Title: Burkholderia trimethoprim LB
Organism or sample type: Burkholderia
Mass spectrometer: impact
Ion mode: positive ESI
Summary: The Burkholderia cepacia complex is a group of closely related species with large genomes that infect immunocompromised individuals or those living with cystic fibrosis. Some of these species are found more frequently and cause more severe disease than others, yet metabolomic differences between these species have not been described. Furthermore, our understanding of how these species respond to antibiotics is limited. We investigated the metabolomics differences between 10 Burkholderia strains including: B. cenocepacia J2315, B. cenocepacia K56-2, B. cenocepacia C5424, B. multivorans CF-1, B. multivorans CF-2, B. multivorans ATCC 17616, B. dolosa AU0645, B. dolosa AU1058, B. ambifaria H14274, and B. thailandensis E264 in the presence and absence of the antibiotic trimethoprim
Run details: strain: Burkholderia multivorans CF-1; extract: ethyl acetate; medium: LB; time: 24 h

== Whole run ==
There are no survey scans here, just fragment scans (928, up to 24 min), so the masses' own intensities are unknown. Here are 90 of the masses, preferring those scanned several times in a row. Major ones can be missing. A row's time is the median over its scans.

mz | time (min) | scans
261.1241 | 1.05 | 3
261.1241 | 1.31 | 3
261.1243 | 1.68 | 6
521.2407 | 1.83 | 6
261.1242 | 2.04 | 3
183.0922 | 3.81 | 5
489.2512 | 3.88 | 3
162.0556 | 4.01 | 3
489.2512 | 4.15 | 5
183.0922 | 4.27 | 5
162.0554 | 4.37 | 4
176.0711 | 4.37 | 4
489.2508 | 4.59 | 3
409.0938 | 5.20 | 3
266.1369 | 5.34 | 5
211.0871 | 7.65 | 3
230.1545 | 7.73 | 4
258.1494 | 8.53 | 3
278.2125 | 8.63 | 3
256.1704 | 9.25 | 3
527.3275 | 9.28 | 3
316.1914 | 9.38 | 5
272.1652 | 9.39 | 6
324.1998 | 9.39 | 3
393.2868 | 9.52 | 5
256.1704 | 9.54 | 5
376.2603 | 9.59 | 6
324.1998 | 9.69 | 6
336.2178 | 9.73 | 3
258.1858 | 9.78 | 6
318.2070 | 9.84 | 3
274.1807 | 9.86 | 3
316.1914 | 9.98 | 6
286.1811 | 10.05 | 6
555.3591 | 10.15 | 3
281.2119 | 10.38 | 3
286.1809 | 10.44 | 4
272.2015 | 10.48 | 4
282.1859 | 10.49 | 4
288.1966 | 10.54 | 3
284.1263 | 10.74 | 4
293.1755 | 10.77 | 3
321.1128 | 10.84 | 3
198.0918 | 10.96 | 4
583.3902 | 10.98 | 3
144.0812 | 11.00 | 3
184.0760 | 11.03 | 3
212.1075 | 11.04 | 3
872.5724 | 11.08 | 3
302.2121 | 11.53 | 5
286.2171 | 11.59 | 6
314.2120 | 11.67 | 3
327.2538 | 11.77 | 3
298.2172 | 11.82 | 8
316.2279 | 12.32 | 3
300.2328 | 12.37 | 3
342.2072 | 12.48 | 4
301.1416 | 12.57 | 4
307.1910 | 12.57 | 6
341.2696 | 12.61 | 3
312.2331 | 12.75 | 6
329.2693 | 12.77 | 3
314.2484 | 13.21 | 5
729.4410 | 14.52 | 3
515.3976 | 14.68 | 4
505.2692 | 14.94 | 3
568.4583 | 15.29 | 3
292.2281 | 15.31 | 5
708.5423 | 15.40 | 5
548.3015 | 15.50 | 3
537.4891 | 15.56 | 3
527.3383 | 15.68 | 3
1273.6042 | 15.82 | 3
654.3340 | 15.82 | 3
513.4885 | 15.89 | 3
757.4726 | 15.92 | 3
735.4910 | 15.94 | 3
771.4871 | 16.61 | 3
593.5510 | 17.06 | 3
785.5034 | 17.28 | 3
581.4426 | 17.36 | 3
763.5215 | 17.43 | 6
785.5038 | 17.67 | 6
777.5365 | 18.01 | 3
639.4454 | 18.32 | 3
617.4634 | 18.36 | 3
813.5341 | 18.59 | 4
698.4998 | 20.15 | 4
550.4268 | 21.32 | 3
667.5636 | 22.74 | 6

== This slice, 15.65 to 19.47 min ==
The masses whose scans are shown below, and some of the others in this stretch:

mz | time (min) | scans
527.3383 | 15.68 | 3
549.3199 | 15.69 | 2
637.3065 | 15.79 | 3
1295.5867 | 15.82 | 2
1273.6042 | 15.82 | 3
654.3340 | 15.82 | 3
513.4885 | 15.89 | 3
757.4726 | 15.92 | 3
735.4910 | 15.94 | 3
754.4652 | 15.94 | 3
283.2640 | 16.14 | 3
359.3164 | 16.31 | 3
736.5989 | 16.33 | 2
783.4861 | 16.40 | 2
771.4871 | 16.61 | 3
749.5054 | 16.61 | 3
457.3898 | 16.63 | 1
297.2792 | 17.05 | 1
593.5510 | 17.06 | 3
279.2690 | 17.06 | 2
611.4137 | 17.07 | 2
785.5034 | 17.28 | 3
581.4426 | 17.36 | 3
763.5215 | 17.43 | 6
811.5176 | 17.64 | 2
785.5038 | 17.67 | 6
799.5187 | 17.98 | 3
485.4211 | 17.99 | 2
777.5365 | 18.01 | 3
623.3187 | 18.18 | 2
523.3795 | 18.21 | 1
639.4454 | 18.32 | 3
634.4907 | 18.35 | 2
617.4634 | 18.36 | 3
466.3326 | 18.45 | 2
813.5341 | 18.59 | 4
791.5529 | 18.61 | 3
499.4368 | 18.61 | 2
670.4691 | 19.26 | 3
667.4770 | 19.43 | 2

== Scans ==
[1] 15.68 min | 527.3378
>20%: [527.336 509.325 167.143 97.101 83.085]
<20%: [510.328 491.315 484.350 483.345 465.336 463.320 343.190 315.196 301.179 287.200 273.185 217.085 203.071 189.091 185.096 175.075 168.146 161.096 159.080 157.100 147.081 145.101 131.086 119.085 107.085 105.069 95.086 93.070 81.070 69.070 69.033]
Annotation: Composition C32H47O6+; not identified further. Confidence 0.94.
Peak formulas, by exact mass:
- m/z 527.336 precursor
- m/z 509.325 C32H45O5+ loss of H2O
- m/z 483.345 C31H47O4+ loss of CO2
- m/z 465.336 C31H45O3+ loss of CH2O3
- m/z 343.190 C21H27O4+
- m/z 175.075 C11H11O2+
- m/z 167.143 C11H19O+
- m/z 145.101 C11H13+
- m/z 131.086 C10H11+
- m/z 97.101 C7H13+
- m/z 83.085 C6H11+
- m/z 69.070 C5H9+

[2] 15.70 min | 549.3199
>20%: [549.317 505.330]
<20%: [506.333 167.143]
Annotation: Likely formula C32H46O6 ([M+Na]+, ion C32H46NaO6+). Confidence 0.90.
Peak formulas, by exact mass:
- m/z 549.317 precursor
- m/z 505.330 C31H46NaO4+ loss of CO2
- m/z 167.143 C11H19O+

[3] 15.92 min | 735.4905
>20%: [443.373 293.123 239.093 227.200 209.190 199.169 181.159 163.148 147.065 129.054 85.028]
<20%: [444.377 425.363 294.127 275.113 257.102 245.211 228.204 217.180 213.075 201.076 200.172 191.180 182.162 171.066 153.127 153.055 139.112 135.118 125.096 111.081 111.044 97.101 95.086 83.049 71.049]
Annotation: Likely formula C38H70O13 ([M+H]+, ion C38H71O13+). Confidence 1.00. Class: Fatty Acyls.
Peak formulas, by exact mass:
- m/z 443.373 C26H51O5+
- m/z 425.363 C26H49O4+
- m/z 293.123 C12H21O8+
- m/z 275.113 C12H19O7+
- m/z 257.102 C12H17O6+
- m/z 245.211 C14H29O3+
- m/z 227.200 C14H27O2+
- m/z 217.180 C12H25O3+
- m/z 209.190 C14H25O+
- m/z 201.076 C9H13O5+
- m/z 199.169 C12H23O2+
- m/z 191.180 C14H23+
- m/z 181.159 C12H21O+
- m/z 171.066 C8H11O4+
- m/z 163.148 C12H19+
- m/z 153.055 C8H9O3+
- m/z 147.065 C6H11O4+
- m/z 129.054 C6H9O3+
- m/z 125.096 C8H13O+
- m/z 111.081 C7H11O+
- m/z 111.044 C6H7O2+
- m/z 97.101 C7H13+
- m/z 85.028 C4H5O2+
- m/z 83.049 C5H7O+
Structure candidates for C38H70O13 [M+H]+, most likely first:
- CCCCCCCCCCCC(CC(=O)OC(CCCCCCCCC)CC(=O)O)OC1OC(C)C(O)C(O)C1OC1OC(C)C(O)C(O)C1O (in silico) (12%)
- CCCCCCCCCCCC(CC(=O)O)OC(=O)CC(CCCCCCCCC)OC1OC(C)C(O)C(O)C1OC1OC(C)C(O)C(O)C1O (in silico) (6%)
- not listed (82%)

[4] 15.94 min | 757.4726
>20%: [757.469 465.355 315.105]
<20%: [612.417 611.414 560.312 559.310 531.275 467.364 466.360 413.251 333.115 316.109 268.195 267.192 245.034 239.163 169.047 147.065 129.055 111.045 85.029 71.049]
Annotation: Appears at about the same time as scan 3, and the two masses fit one molecule, C38H70O13, as [M+H]+ there and [M+Na]+ here. So this ion is probably C38H70NaO13+.
Peak formulas, by exact mass:
- m/z 757.469 precursor
- m/z 611.414 C32H60NaO9+
- m/z 465.355 C26H50NaO5+
- m/z 413.251 C20H38NaO7+
- m/z 333.115 C12H22NaO9+
- m/z 315.105 C12H20NaO8+
- m/z 267.192 C14H28NaO3+
- m/z 239.163 C12H24NaO3+
- m/z 169.047 C6H10NaO4+
- m/z 129.055 C6H9O3+
- m/z 85.029 C4H5O2+
Structure candidates for C38H70O13 [M+Na]+, most likely first:
- CCCCCCCCCCCC(CC(=O)OC(CCCCCCCCC)CC(=O)O)OC1OC(C)C(O)C(O)C1OC1OC(C)C(O)C(O)C1O (in silico) (21%)
- not listed (79%)

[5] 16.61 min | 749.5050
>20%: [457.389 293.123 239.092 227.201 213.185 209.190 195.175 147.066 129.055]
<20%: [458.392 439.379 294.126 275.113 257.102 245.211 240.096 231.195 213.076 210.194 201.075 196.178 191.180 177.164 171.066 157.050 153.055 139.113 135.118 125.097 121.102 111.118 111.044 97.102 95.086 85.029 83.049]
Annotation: Likely formula C39H72O13 ([M+H]+, ion C39H73O13+). Confidence 1.00. Class: Fatty Acyls.
Peak formulas, by exact mass:
- m/z 457.389 C27H53O5+
- m/z 439.379 C27H51O4+
- m/z 293.123 C12H21O8+
- m/z 275.113 C12H19O7+
- m/z 257.102 C12H17O6+
- m/z 245.211 C14H29O3+
- m/z 239.092 C12H15O5+
- m/z 231.195 C13H27O3+
- m/z 227.201 C14H27O2+
- m/z 213.185 C13H25O2+
- m/z 209.190 C14H25O+
- m/z 195.175 C13H23O+
- m/z 191.180 C14H23+
- m/z 177.164 C13H21+
- m/z 171.066 C8H11O4+
- m/z 153.055 C8H9O3+
- m/z 147.066 C6H11O4+
- m/z 139.113 C9H15O+
- m/z 129.055 C6H9O3+
- m/z 121.102 C9H13+
- m/z 111.044 C6H7O2+
- m/z 95.086 C7H11+
- m/z 85.029 C4H5O2+
- m/z 83.049 C5H7O+
Structure candidates for C39H72O13 [M+H]+, most likely first:
- CCCCCCCCCCCC(CC(=O)OC(CCCCCCCCCC)CC(=O)O)OC1OC(C)C(O)C(O)C1OC1OC(C)C(O)C(O)C1O (in silico) (11%)
- CCCCCCCCCCCC(CC(=O)O)OC(=O)CC(CCCCCCCCCC)OC1OC(C)C(O)C(O)C1OC1OC(C)C(O)C(O)C1O (in silico) (6%)
- not listed (83%)

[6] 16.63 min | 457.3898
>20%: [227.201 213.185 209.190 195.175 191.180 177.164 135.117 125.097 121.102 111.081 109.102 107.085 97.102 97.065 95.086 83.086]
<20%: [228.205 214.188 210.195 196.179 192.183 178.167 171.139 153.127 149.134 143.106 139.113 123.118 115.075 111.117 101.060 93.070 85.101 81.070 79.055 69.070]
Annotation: Composition C27H53O5+; not identified further. Confidence 0.98. Class: Fatty Acyls.
Peak formulas, by exact mass:
- m/z 227.201 C14H27O2+
- m/z 213.185 C13H25O2+
- m/z 209.190 C14H25O+
- m/z 195.175 C13H23O+
- m/z 191.180 C14H23+
- m/z 177.164 C13H21+
- m/z 171.139 C10H19O2+
- m/z 153.127 C10H17O+
- m/z 143.106 C8H15O2+
- m/z 139.113 C9H15O+
- m/z 135.117 C10H15+
- m/z 125.097 C8H13O+
- m/z 123.118 C9H15+
- m/z 121.102 C9H13+
- m/z 115.075 C6H11O2+
- m/z 111.117 C8H15+
- m/z 111.081 C7H11O+
- m/z 109.102 C8H13+
- m/z 107.085 C8H11+
- m/z 101.060 C5H9O2+
- m/z 97.102 C7H13+
- m/z 97.065 C6H9O+
- m/z 95.086 C7H11+
- m/z 93.070 C7H9+
- m/z 85.101 C6H13+
- m/z 83.086 C6H11+
- m/z 81.070 C6H9+
- m/z 79.055 C6H7+
- m/z 69.070 C5H9+

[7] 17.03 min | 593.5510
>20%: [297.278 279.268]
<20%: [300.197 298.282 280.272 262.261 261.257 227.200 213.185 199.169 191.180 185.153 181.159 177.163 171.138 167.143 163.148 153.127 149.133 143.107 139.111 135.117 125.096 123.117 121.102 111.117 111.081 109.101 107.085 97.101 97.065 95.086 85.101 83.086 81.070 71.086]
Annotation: Composition C38H73O4+; not identified further. Confidence 0.98.
Peak formulas, by exact mass:
- m/z 297.278 C19H37O2+
- m/z 279.268 C19H35O+
- m/z 261.257 C19H33+
- m/z 213.185 C13H25O2+
- m/z 199.169 C12H23O2+
- m/z 185.153 C11H21O2+
- m/z 177.163 C13H21+
- m/z 167.143 C11H19O+
- m/z 163.148 C12H19+
- m/z 153.127 C10H17O+
- m/z 149.133 C11H17+
- m/z 143.107 C8H15O2+
- m/z 139.111 C9H15O+
- m/z 135.117 C10H15+
- m/z 125.096 C8H13O+
- m/z 121.102 C9H13+
- m/z 111.117 C8H15+
- m/z 111.081 C7H11O+
- m/z 109.101 C8H13+
- m/z 107.085 C8H11+
- m/z 97.101 C7H13+
- m/z 97.065 C6H9O+
- m/z 95.086 C7H11+
- m/z 85.101 C6H13+
- m/z 83.086 C6H11+
- m/z 81.070 C6H9+

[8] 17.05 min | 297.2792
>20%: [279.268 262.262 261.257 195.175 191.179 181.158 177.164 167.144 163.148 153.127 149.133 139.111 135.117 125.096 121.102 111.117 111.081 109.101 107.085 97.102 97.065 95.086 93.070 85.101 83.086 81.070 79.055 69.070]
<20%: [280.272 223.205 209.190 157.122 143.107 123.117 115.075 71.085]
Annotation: Composition C19H37O2+; not identified further. Confidence 1.00.
Peak formulas, by exact mass:
- m/z 279.268 C19H35O+ loss of H2O
- m/z 261.257 C19H33+ loss of 2 H2O
- m/z 223.205 C15H27O+ loss of C4H10O
- m/z 209.190 C14H25O+ loss of C5H12O
- m/z 195.175 C13H23O+
- m/z 181.158 C12H21O+
- m/z 167.144 C11H19O+
- m/z 163.148 C12H19+
- m/z 157.122 C9H17O2+
- m/z 153.127 C10H17O+
- m/z 149.133 C11H17+
- m/z 143.107 C8H15O2+
- m/z 139.111 C9H15O+
- m/z 135.117 C10H15+
- m/z 125.096 C8H13O+
- m/z 123.117 C9H15+
- m/z 121.102 C9H13+
- m/z 115.075 C6H11O2+
- m/z 111.117 C8H15+
- m/z 111.081 C7H11O+
- m/z 109.101 C8H13+
- m/z 107.085 C8H11+
- m/z 97.102 C7H13+
- m/z 97.065 C6H9O+
- m/z 95.086 C7H11+
- m/z 93.070 C7H9+
- m/z 85.101 C6H13+
- m/z 83.086 C6H11+
- m/z 81.070 C6H9+
- m/z 79.055 C6H7+
- m/z 71.085 C5H11+
- m/z 69.070 C5H9+

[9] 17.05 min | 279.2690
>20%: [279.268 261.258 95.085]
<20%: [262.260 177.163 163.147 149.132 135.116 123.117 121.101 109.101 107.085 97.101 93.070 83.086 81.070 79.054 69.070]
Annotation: Composition C19H35O+; not identified further. Confidence 1.00.
Peak formulas, by exact mass:
- m/z 279.268 precursor
- m/z 261.258 C19H33+ loss of H2O
- m/z 177.163 C13H21+
- m/z 149.132 C11H17+
- m/z 135.116 C10H15+
- m/z 123.117 C9H15+
- m/z 121.101 C9H13+
- m/z 109.101 C8H13+
- m/z 107.085 C8H11+
- m/z 97.101 C7H13+
- m/z 95.085 C7H11+
- m/z 93.070 C7H9+
- m/z 83.086 C6H11+
- m/z 81.070 C6H9+
- m/z 79.054 C6H7+
- m/z 69.070 C5H9+

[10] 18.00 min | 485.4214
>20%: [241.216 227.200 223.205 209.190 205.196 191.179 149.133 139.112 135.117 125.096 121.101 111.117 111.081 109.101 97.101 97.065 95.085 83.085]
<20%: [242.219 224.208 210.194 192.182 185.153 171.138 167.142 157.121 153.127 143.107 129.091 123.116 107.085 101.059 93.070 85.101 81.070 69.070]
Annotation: Ion formula probably C29H57O5+. Confidence 0.72.
Peak formulas, by exact mass:
- m/z 241.216 C15H29O2+
- m/z 227.200 C14H27O2+
- m/z 223.205 C15H27O+
- m/z 209.190 C14H25O+
- m/z 205.196 C15H25+
- m/z 191.179 C14H23+
- m/z 185.153 C11H21O2+
- m/z 171.138 C10H19O2+
- m/z 153.127 C10H17O+
- m/z 149.133 C11H17+
- m/z 143.107 C8H15O2+
- m/z 139.112 C9H15O+
- m/z 135.117 C10H15+
- m/z 129.091 C7H13O2+
- m/z 125.096 C8H13O+
- m/z 123.116 C9H15+
- m/z 121.101 C9H13+
- m/z 111.117 C8H15+
- m/z 111.081 C7H11O+
- m/z 109.101 C8H13+
- m/z 107.085 C8H11+
- m/z 101.059 C5H9O2+
- m/z 97.101 C7H13+
- m/z 97.065 C6H9O+
- m/z 95.085 C7H11+
- m/z 93.070 C7H9+
- m/z 85.101 C6H13+
- m/z 83.085 C6H11+
- m/z 81.070 C6H9+
- m/z 69.070 C5H9+

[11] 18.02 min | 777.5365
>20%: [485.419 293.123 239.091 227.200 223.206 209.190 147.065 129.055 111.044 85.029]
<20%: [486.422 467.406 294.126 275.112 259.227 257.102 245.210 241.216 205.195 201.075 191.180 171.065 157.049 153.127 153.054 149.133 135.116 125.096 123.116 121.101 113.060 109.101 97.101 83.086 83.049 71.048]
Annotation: Likely formula C41H76O13 ([M+H]+, ion C41H77O13+). Confidence 0.97.
Peak formulas, by exact mass:
- m/z 485.419 C29H57O5+
- m/z 293.123 C12H21O8+
- m/z 275.112 C12H19O7+
- m/z 259.227 C15H31O3+
- m/z 257.102 C12H17O6+
- m/z 245.210 C14H29O3+
- m/z 241.216 C15H29O2+
- m/z 239.091 C12H15O5+
- m/z 227.200 C14H27O2+
- m/z 223.206 C15H27O+
- m/z 209.190 C14H25O+
- m/z 205.195 C15H25+
- m/z 201.075 C9H13O5+
- m/z 191.180 C14H23+
- m/z 171.065 C8H11O4+
- m/z 157.049 C7H9O4+
- m/z 153.127 C10H17O+
- m/z 153.054 C8H9O3+
- m/z 147.065 C6H11O4+
- m/z 135.116 C10H15+
- m/z 129.055 C6H9O3+
- m/z 125.096 C8H13O+
- m/z 123.116 C9H15+
- m/z 121.101 C9H13+
- m/z 111.044 C6H7O2+
- m/z 85.029 C4H5O2+
- m/z 83.086 C6H11+
- m/z 83.049 C5H7O+
- m/z 71.048 C4H7O+

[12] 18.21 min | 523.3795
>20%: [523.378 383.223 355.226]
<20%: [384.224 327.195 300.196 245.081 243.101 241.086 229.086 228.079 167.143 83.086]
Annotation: Ion C34H51O4+; neutral C34H50O4, RDBE 10; structure open.
Peak formulas, by exact mass:
- m/z 523.378 precursor
- m/z 383.223 C24H31O4+
- m/z 355.226 C23H31O3+
- m/z 327.195 C21H27O3+
- m/z 245.081 C14H13O4+
- m/z 243.101 C15H15O3+
- m/z 241.086 C15H13O3+
- m/z 229.086 C14H13O3+
- m/z 228.079 C14H12O3+•
- m/z 167.143 C11H19O+
- m/z 83.086 C6H11+

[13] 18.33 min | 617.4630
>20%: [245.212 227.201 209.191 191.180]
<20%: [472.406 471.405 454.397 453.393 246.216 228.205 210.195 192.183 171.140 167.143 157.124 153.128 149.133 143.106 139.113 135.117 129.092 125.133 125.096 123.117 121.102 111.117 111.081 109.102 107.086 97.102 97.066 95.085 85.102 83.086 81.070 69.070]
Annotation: [M+H]+ of C34H64O9; a weak lead is CCCCCCCCCCCC(CC(=O)O)OC(=O)CC(CCCCCCCCCCC)OC1OC(C)C(O)C(O)C1O or something close to it. Confidence 0.52. Class: Fatty Acyls.
Peak formulas, by exact mass:
- m/z 471.405 C28H55O5+
- m/z 453.393 C28H53O4+
- m/z 245.212 C14H29O3+
- m/z 227.201 C14H27O2+
- m/z 209.191 C14H25O+
- m/z 191.180 C14H23+
- m/z 167.143 C11H19O+
- m/z 153.128 C10H17O+
- m/z 149.133 C11H17+
- m/z 135.117 C10H15+
- m/z 125.096 C8H13O+
- m/z 121.102 C9H13+
- m/z 111.117 C8H15+
- m/z 111.081 C7H11O+
- m/z 109.102 C8H13+
- m/z 107.086 C8H11+
- m/z 97.102 C7H13+
- m/z 97.066 C6H9O+
- m/z 95.085 C7H11+
- m/z 85.102 C6H13+
- m/z 83.086 C6H11+
- m/z 81.070 C6H9+
- m/z 69.070 C5H9+
Structure candidates for C34H64O9 [M+H]+, most likely first:
- CCCCCCCCCCCC(CC(=O)O)OC(=O)CC(CCCCCCCCCCC)OC1OC(C)C(O)C(O)C1O (27%)
- not listed (73%)

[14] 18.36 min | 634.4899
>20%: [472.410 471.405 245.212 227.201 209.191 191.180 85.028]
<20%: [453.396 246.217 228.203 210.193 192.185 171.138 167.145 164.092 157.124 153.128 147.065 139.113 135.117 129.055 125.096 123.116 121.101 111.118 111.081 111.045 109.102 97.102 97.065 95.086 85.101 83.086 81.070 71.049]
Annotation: Comes out with scan 13, and the two masses fit one molecule, C34H64O9, as [M+H]+ there and [M+NH4]+ here. So this ion is probably C34H68NO9+.
Peak formulas, by exact mass:
- m/z 471.405 C28H55O5+
- m/z 453.396 C31H51NO+•
- m/z 245.212 C14H29O3+
- m/z 227.201 C14H27O2+
- m/z 209.191 C14H25O+
- m/z 191.180 C14H23+
- m/z 171.138 C10H19O2+
- m/z 164.092 C6H14NO4+
- m/z 153.128 C10H17O+
- m/z 147.065 C6H11O4+
- m/z 139.113 C9H15O+
- m/z 135.117 C10H15+
- m/z 129.055 C6H9O3+
- m/z 125.096 C8H13O+
- m/z 123.116 C9H15+
- m/z 121.101 C9H13+
- m/z 111.118 C8H15+
- m/z 111.081 C7H11O+
- m/z 111.045 C6H7O2+
- m/z 109.102 C8H13+
- m/z 97.102 C7H13+
- m/z 97.065 C6H9O+
- m/z 95.086 C7H11+
- m/z 85.101 C6H13+
- m/z 85.028 C4H5O2+
- m/z 83.086 C6H11+
- m/z 81.070 C6H9+
- m/z 71.049 C4H7O+
Structure candidates for C34H64O9 [M+NH4]+, most likely first:
- CCCCCCCCCCCC(CC(=O)O)OC(=O)CC(CCCCCCCCCCC)OC1OC(C)C(O)C(O)C1O (48%)
- not listed (52%)

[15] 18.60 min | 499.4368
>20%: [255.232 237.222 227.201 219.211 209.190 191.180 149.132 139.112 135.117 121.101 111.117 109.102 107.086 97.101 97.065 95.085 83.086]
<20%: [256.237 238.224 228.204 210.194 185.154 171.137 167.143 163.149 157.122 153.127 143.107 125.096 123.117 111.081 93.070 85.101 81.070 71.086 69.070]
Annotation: Composition C30H59O5+; not identified further. Confidence 0.96. Class: Fatty Acyls.
Peak formulas, by exact mass:
- m/z 255.232 C16H31O2+
- m/z 237.222 C16H29O+
- m/z 227.201 C14H27O2+
- m/z 219.211 C16H27+
- m/z 209.190 C14H25O+
- m/z 191.180 C14H23+
- m/z 185.154 C11H21O2+
- m/z 171.137 C10H19O2+
- m/z 167.143 C11H19O+
- m/z 163.149 C12H19+
- m/z 157.122 C9H17O2+
- m/z 153.127 C10H17O+
- m/z 149.132 C11H17+
- m/z 143.107 C8H15O2+
- m/z 139.112 C9H15O+
- m/z 135.117 C10H15+
- m/z 125.096 C8H13O+
- m/z 123.117 C9H15+
- m/z 121.101 C9H13+
- m/z 111.117 C8H15+
- m/z 111.081 C7H11O+
- m/z 109.102 C8H13+
- m/z 107.086 C8H11+
- m/z 97.101 C7H13+
- m/z 97.065 C6H9O+
- m/z 95.085 C7H11+
- m/z 93.070 C7H9+
- m/z 85.101 C6H13+
- m/z 83.086 C6H11+
- m/z 81.070 C6H9+
- m/z 71.086 C5H11+
- m/z 69.070 C5H9+

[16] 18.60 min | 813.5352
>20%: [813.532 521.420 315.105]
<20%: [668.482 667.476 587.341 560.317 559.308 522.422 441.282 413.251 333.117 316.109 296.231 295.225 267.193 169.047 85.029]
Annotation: Likely formula C42H78O13 ([M+Na]+, ion C42H78NaO13+). Confidence 0.95.
Peak formulas, by exact mass:
- m/z 813.532 precursor
- m/z 667.476 C36H68NaO9+
- m/z 559.308 C26H48NaO11+
- m/z 521.420 C32H57O5+
- m/z 441.282 C22H42NaO7+
- m/z 413.251 C20H38NaO7+
- m/z 333.117 C12H22NaO9+
- m/z 315.105 C12H20NaO8+
- m/z 295.225 C16H32NaO3+
- m/z 267.193 C14H28NaO3+
Structure candidates for C42H78O13 [M+Na]+, most likely first:
- CCCCCCCCCCCCCC(CC(=O)O)OC(=O)CC(CCCCCCCCCCC)OC1OC(C)C(O)C(O)C1OC1OC(C)C(O)C(O)C1O (in silico) (8%)
- CCCCCCCCCCCCCC(CC(=O)OC(CCCCCCCCCCC)CC(=O)O)OC1OC(C)C(O)C(O)C1OC1OC(C)C(O)C(O)C1O (in silico) (5%)
- not listed (87%)

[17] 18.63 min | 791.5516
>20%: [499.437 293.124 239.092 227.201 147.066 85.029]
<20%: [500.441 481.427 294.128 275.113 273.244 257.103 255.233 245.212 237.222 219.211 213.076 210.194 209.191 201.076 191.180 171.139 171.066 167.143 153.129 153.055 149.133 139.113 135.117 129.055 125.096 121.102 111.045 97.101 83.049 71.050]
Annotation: Elutes with scan 16, and together they fit one molecule, C42H78O13, as [M+Na]+ there and [M+H]+ here. The ion is then C42H79O13+.
Peak formulas, by exact mass:
- m/z 499.437 C30H59O5+
- m/z 293.124 C12H21O8+
- m/z 275.113 C12H19O7+
- m/z 257.103 C12H17O6+
- m/z 245.212 C14H29O3+
- m/z 239.092 C12H15O5+
- m/z 237.222 C16H29O+
- m/z 227.201 C14H27O2+
- m/z 219.211 C16H27+
- m/z 201.076 C9H13O5+
- m/z 191.180 C14H23+
- m/z 171.066 C8H11O4+
- m/z 153.055 C8H9O3+
- m/z 147.066 C6H11O4+
- m/z 135.117 C10H15+
- m/z 129.055 C6H9O3+
- m/z 111.045 C6H7O2+
- m/z 85.029 C4H5O2+
- m/z 83.049 C5H7O+
Structure candidates for C42H78O13 [M+H]+, most likely first:
- CCCCCCCCCCCCCC(CC(=O)O)OC(=O)CC(CCCCCCCCCCC)OC1OC(C)C(O)C(O)C1OC1OC(C)C(O)C(O)C1O (in silico) (9%)
- CCCCCCCCCCCCCC(CC(=O)OC(CCCCCCCCCCC)CC(=O)O)OC1OC(C)C(O)C(O)C1OC1OC(C)C(O)C(O)C1O (in silico) (3%)
- not listed (88%)

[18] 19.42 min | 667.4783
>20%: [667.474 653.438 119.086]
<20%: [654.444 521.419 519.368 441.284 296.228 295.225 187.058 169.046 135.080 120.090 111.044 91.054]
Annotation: Likely formula C36H68O9 ([M+Na]+, ion C36H68NaO9+). Confidence 0.98.
Peak formulas, by exact mass:
- m/z 667.474 precursor
- m/z 521.419 C30H58NaO5+
- m/z 295.225 C16H32NaO3+
- m/z 187.058 C6H12NaO5+
- m/z 169.046 C6H10NaO4+
- m/z 135.080 C9H11O+
- m/z 119.086 C9H11+
- m/z 111.044 C6H7O2+
Structure candidates for C36H68O9 [M+Na]+, most likely first:
- CCCCCCCCCCCCCC(CC(=O)OC(CCCCCCCCCCC)CC(=O)O)OC1OC(C)C(O)C(O)C1O (in silico) (14%)
- CCCCCCCCCCCCCCCC(=O)OCC(COC1OC(C)C(O)C(O)C1O)OC(=O)CCCCCCCCCC (5%)
- CCCCCCCCCCCCCC(CC(=O)O)OC(=O)CC(CCCCCCCCCCC)OC1OC(C)C(O)C(O)C1O (in silico) (4%)
- not listed (77%)

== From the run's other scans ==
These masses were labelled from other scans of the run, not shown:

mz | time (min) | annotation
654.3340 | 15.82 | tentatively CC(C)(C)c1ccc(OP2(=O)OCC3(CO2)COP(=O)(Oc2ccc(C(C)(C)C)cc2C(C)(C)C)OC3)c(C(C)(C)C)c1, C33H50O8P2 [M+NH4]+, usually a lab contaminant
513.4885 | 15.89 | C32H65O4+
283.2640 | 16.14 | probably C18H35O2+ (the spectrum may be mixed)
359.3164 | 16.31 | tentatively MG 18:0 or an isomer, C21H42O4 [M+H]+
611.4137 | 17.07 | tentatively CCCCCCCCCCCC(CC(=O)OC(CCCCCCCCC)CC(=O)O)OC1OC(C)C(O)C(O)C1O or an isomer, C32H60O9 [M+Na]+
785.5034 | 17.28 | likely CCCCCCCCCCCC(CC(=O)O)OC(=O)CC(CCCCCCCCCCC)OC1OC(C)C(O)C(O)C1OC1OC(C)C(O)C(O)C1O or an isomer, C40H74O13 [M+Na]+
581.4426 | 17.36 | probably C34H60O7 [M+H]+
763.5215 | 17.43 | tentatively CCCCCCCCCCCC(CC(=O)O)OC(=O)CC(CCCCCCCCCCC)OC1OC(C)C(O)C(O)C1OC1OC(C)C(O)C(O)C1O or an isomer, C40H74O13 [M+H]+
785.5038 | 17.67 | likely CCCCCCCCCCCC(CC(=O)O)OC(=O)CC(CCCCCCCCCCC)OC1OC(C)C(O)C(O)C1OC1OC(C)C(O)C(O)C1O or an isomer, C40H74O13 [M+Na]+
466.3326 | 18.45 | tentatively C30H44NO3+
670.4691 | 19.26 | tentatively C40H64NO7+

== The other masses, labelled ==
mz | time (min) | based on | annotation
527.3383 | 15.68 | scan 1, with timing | probably [M+H]+ of the molecule that gives 549.3199 (C32H46O6)
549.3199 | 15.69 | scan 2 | probably C32H46O6 [M+Na]+
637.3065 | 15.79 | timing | probably [M+H]+ of the molecule that gives 654.3340 (C33H50O8P2), usually a lab contaminant
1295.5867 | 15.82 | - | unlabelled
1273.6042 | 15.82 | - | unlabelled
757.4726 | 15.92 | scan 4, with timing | probably [M+Na]+ of the molecule that gives 735.4910 (C38H70O13)
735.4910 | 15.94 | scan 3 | probably C38H70O13 [M+H]+
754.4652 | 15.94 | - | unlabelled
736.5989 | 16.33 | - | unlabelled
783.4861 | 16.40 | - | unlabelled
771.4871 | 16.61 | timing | probably [M+Na]+ of the molecule that gives 749.5054 (C39H72O13)
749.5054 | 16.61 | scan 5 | probably C39H72O13 [M+H]+
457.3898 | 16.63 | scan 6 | C27H53O5+
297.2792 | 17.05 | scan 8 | C19H37O2+
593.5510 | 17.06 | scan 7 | C38H73O4+
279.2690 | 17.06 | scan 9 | C19H35O+
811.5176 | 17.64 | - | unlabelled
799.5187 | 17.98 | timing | probably [M+Na]+ of the molecule that gives 777.5365 (C41H76O13)
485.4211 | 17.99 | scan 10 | tentatively C29H57O5+
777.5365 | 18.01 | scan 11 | probably C41H76O13 [M+H]+
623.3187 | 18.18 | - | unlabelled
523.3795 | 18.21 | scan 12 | C34H51O4+
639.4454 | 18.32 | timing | probably [M+Na]+ of the molecule that gives 617.4634 (C34H64O9)
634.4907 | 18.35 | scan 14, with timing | probably [M+NH4]+ of the molecule that gives 617.4634 (C34H64O9)
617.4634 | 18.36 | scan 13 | tentatively CCCCCCCCCCCC(CC(=O)O)OC(=O)CC(CCCCCCCCCCC)OC1OC(C)C(O)C(O)C1O or an isomer, C34H64O9 [M+H]+
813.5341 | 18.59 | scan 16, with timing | probably [M+Na]+ of the molecule that gives 791.5529 (C42H78O13)
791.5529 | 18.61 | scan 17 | probably C42H78O13 [M+H]+
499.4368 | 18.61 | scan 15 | C30H59O5+
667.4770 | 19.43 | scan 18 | probably C36H68O9 [M+Na]+

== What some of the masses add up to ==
- At 15.69 min, 2 masses probably come from one molecule, C32H46O6: 549.3199 [M+Na]+ and 527.3383 [M+H]+.
- At 15.82 min, 2 masses probably come from one molecule, tentatively CC(C)(C)c1ccc(OP2(=O)OCC3(CO2)COP(=O)(Oc2ccc(C(C)(C)C)cc2C(C)(C)C)OC3)c(C(C)(C)C)c1 (C33H50O8P2), usually a lab contaminant: 654.3340 [M+NH4]+ and 637.3065 [M+H]+.
- At 15.94 min, 2 masses probably come from one molecule, C38H70O13: 735.4910 [M+H]+ and 757.4726 [M+Na]+.
- At 16.61 min, 2 masses probably come from one molecule, C39H72O13: 749.5054 [M+H]+ and 771.4871 [M+Na]+.
- At 18.01 min, 2 masses probably come from one molecule, C41H76O13: 777.5365 [M+H]+ and 799.5187 [M+Na]+.
- At 18.36 min, 3 masses probably come from one molecule, tentatively CCCCCCCCCCCC(CC(=O)O)OC(=O)CC(CCCCCCCCCCC)OC1OC(C)C(O)C(O)C1O or an isomer (C34H64O9): 617.4634 [M+H]+, 639.4454 [M+Na]+ and 634.4907 [M+NH4]+.
- At 18.61 min, 2 masses probably come from one molecule, C42H78O13: 791.5529 [M+H]+ and 813.5341 [M+Na]+.